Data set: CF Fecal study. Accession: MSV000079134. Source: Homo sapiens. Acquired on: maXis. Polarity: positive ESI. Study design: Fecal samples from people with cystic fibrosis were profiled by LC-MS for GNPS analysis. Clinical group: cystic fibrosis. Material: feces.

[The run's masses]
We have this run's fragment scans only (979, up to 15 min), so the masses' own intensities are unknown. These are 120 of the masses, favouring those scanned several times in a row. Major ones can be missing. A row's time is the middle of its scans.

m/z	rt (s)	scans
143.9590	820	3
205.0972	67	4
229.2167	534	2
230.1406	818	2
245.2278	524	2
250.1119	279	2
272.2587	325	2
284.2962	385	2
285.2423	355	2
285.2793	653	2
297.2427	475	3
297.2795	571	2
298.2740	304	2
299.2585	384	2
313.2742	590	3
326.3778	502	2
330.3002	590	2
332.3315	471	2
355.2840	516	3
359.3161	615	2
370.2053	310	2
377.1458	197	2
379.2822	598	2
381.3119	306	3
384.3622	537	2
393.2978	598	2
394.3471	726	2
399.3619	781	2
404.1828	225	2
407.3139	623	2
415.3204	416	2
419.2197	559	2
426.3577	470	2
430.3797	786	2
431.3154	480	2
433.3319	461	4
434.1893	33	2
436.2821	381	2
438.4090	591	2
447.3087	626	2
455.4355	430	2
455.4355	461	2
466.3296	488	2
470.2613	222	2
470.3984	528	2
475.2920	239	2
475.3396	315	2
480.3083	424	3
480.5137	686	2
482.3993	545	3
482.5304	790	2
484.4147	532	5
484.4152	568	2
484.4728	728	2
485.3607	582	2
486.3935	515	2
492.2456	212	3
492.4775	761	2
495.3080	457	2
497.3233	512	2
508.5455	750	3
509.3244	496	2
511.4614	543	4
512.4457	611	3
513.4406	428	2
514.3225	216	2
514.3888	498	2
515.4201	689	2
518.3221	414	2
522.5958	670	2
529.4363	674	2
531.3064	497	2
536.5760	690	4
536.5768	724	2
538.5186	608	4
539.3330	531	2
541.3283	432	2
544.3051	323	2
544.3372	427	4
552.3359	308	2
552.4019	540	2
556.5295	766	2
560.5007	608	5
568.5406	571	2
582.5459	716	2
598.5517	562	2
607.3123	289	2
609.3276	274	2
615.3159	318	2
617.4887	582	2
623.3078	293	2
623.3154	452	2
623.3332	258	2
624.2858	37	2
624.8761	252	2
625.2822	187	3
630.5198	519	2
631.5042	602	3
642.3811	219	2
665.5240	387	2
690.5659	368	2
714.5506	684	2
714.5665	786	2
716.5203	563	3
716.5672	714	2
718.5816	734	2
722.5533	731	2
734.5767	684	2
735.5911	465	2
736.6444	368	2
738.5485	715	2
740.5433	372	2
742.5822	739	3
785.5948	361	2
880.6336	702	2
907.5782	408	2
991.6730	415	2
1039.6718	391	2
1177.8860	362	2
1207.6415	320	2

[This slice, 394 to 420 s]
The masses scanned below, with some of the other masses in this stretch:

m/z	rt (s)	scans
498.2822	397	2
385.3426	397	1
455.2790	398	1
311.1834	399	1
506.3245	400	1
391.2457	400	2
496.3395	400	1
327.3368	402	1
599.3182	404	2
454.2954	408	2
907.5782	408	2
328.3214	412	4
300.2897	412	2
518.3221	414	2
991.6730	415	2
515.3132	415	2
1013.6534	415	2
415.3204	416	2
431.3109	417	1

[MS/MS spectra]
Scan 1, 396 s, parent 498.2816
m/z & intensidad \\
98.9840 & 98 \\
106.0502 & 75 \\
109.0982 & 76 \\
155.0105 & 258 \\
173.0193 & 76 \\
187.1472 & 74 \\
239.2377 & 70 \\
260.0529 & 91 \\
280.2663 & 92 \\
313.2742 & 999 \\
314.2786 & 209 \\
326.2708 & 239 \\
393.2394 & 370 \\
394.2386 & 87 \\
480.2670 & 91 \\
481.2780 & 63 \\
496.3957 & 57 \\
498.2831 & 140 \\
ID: Likely the lipid LPS 16:0 (C22H44NO9P, [M+H]+).
Fragment ions:
498.2831 C22H45NO9P+ precursor
393.2394 C19H38O6P+
326.2708 C19H36NO3+
313.2742 C19H37O3+
260.0529 C6H15NO8P+
239.2377 C16H31O+
187.1472 C14H19+
155.0105 C3H8O5P+
106.0502 C3H8NO3+
98.9840 H4O4P+

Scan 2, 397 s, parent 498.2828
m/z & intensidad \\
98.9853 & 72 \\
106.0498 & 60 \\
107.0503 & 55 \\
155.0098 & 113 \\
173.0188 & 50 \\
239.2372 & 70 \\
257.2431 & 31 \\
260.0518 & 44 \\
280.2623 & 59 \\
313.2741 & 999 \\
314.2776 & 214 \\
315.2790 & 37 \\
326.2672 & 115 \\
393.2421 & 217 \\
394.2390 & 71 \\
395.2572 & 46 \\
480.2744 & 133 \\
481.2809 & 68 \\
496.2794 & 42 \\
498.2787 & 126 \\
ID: Likely the lipid LPS 16:0 (C22H44NO9P, [M+H]+).
Fragment ions:
498.2787 C22H45NO9P+ precursor
480.2744 C22H43NO8P+ (loss of H2O)
395.2572 C19H40O6P+
393.2421 C19H38O6P+
326.2672 C19H36NO3+
313.2741 C19H37O3+
280.2623 C18H34NO+
260.0518 C6H15NO8P+
239.2372 C16H31O+
155.0098 C3H8O5P+
106.0498 C3H8NO3+

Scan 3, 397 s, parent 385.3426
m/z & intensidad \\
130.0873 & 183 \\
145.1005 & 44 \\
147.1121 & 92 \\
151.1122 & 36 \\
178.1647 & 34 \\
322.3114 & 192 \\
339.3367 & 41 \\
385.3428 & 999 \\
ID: C22H45N2O3+; most likely C22H44N2O3 as [M+H]+. No structure assigned.
Fragment ions:
385.3428 C22H45N2O3+ precursor
339.3367 C21H43N2O+ (loss of CH2O2)
322.3114 C21H40NO+ (loss of CH5NO2)
151.1122 C10H15O+
147.1121 C6H15N2O2+
145.1005 C11H13+
130.0873 C6H12NO2+
Structure candidates for C22H44N2O3 [M+H]+, most likely first:
0.09 2-amino-6-(hexadecanoylamino)hexanoic acid, CCCCCCCCCCCCCCCC(=O)NCCCCC(N)C(=O)O
0.04 Lys-C16:0, CCCCCCCCCCCCCCCC(=O)NC(CCCCN)C(=O)O
0.87 none of these

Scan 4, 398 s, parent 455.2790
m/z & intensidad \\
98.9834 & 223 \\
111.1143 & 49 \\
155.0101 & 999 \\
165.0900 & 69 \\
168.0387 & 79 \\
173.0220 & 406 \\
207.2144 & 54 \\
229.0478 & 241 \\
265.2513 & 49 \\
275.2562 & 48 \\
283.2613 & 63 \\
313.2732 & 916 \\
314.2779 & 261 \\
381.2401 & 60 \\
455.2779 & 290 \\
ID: A weak lead: LPG O-15:1, C21H43O8P, [M+H]+.
Fragment ions:
455.2779 C21H44O8P+ precursor
381.2401 C18H38O6P+ (loss of C3H6O2)
313.2732 C19H37O3+
283.2613 C18H35O2+
275.2562 C16H35O3+
265.2513 C18H33O+
229.0478 C6H14O7P+
173.0220 C3H10O6P+
165.0900 C10H13O2+
155.0101 C3H8O5P+
98.9834 H4O4P+

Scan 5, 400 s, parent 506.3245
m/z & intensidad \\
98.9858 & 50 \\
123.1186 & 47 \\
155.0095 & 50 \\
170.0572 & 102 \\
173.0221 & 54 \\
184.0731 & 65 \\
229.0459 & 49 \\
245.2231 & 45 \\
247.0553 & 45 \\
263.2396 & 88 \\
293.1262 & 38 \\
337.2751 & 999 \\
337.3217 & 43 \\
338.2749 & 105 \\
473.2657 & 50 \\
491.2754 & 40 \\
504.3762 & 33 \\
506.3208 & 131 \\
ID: Lipid LPE 20:2 (C25H48NO7P, [M+H]+); chains and positions are not fixed.
Fragment ions:
506.3208 C25H49NO7P+ precursor
337.2751 C21H37O3+
229.0459 C6H14O7P+
184.0731 C5H15NO4P+
170.0572 C4H13NO4P+
155.0095 C3H8O5P+

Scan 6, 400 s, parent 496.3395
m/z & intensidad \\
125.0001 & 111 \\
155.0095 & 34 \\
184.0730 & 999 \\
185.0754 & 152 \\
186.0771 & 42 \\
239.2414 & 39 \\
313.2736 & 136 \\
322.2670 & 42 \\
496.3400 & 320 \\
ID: Composition C24H51NO7P+; not identified further.
Fragment ions:
496.3400 C24H51NO7P+ precursor
313.2736 C19H37O3+
184.0730 C5H15NO4P+
125.0001 C2H6O4P+

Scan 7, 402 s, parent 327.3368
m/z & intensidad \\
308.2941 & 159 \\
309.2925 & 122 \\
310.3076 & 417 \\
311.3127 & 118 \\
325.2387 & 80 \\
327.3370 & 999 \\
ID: Composition C20H43N2O+; not identified further. This scan alone may not settle the call.

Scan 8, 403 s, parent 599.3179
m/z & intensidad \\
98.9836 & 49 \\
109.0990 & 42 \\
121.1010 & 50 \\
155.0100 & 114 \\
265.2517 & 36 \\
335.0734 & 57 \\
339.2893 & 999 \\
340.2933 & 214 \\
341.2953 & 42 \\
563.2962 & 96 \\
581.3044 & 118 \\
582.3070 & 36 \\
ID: C27H52O12P+; most likely C27H51O12P as [M+H]+. No structure assigned.
Fragment ions:
581.3044 C27H50O11P+ (loss of H2O)
563.2962 C27H48O10P+ (loss of 2 H2O)
339.2893 C21H39O3+
335.0734 C9H20O11P+
155.0100 C3H8O5P+
121.1010 C9H13+
98.9836 H4O4P+

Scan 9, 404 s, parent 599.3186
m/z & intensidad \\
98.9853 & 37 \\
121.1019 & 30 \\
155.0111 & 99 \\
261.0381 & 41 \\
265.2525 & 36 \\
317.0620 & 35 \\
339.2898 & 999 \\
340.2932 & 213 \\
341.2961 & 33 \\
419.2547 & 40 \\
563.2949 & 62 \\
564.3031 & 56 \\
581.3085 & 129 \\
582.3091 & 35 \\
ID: C27H52O12P+; most likely C27H51O12P as [M+H]+. No structure assigned.
Fragment ions:
581.3085 C27H50O11P+ (loss of H2O)
563.2949 C27H48O10P+ (loss of 2 H2O)
419.2547 C21H40O6P+
339.2898 C21H39O3+
155.0111 C3H8O5P+

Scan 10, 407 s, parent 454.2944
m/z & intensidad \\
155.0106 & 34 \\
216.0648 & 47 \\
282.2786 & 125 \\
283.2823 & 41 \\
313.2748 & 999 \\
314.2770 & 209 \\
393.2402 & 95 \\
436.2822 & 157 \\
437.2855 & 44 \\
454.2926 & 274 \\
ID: lysophosphatidylethanolamine; LPE 16:0; C21H44NO7P; [M+H]+. Branching and the place of the chain on the backbone are not determined.
Fragment ions:
454.2926 C21H45NO7P+ precursor
436.2822 C21H43NO6P+ (loss of H2O)
393.2402 C19H38O6P+ (loss of C2H7NO)
313.2748 C19H37O3+
282.2786 C18H36NO+

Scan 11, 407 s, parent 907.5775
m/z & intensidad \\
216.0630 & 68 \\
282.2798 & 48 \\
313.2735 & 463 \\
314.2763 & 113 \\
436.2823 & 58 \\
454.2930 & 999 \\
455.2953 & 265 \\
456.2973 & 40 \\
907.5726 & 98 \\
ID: Elutes with scan 10, and together they fit one molecule, C21H44NO7P, as [M+H]+ there and [2M+H]+ here. The ion is then C42H89N2O14P2+.
Fragment ions:
907.5726 C42H89N2O14P2+ precursor
313.2735 C19H37O3+
282.2798 C18H36NO+
216.0630 C5H15NO6P+

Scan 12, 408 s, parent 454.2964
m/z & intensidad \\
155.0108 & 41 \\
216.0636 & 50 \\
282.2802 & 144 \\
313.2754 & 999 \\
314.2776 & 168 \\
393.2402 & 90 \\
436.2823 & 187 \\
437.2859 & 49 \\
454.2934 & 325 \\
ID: [M+H]+ of LPE 16:0, C21H44NO7P; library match, given at the level the spectrum supports.
Fragment ions:
454.2934 C21H45NO7P+ precursor
436.2823 C21H43NO6P+ (loss of H2O)
393.2402 C19H38O6P+ (loss of C2H7NO)
313.2754 C19H37O3+
282.2802 C18H36NO+
216.0636 C5H15NO6P+

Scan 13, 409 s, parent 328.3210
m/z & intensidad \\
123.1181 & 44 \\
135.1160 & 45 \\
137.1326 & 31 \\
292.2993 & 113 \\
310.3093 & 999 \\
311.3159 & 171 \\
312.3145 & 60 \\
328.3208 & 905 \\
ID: Composition C20H42NO2+; not identified further. This scan alone may not settle the call.
Fragment ions:
328.3208 C20H42NO2+ precursor
310.3093 C20H40NO+ (loss of H2O)
292.2993 C20H38N+ (loss of 2 H2O)
135.1160 C10H15+

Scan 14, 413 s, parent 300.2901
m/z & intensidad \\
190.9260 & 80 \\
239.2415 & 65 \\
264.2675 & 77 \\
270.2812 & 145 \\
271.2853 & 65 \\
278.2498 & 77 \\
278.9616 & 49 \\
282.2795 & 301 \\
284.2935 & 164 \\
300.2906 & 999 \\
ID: C18H38NO2+; most likely C18H37NO2 as [M+H]+. No structure assigned.

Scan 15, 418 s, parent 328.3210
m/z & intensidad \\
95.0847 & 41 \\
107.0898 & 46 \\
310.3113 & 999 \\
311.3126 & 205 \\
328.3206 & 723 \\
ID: Composition C20H42NO2+; not identified further.
Fragment ions:
328.3206 C20H42NO2+ precursor
310.3113 C20H40NO+ (loss of H2O)
95.0847 C7H11+

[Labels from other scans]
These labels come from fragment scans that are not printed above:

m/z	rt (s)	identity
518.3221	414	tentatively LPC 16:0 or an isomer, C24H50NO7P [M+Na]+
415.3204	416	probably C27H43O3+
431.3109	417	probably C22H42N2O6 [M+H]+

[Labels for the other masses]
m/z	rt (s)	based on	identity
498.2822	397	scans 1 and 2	likely LPS 16:0, C22H44NO9P [M+H]+
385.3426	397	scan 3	probably C22H44N2O3 [M+H]+
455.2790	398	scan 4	tentatively LPG O-15:1, C21H43O8P [M+H]+
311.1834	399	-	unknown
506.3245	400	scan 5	LPE 20:2, C25H48NO7P [M+H]+
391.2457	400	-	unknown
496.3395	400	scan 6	C24H51NO7P+
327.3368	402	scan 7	probably C20H43N2O+
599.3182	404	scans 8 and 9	probably C27H51O12P [M+H]+
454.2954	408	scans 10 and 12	LPE 16:0, C21H44NO7P [M+H]+
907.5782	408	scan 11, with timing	probably [2M+H]+ of the molecule that gives 454.2954 (LPE 16:0)
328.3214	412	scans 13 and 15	probably C20H42NO2+
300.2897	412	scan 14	probably C18H37NO2 [M+H]+
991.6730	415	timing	probably [2M+H]+ of the molecule that gives 518.3221 (tentatively LPC 16:0 or an isomer)
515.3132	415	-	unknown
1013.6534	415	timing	probably [2M+Na]+ of the molecule that gives 518.3221 (tentatively LPC 16:0 or an isomer)

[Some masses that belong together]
- At 408 s, 2 masses probably come from one molecule, LPE 16:0 (C21H44NO7P): 454.2954 [M+H]+ and 907.5782 [2M+H]+.
- At 414 s, 3 masses probably come from one molecule, tentatively LPC 16:0 or an isomer (C24H50NO7P): 518.3221 [M+Na]+, 991.6730 [2M+H]+ and 1013.6534 [2M+Na]+.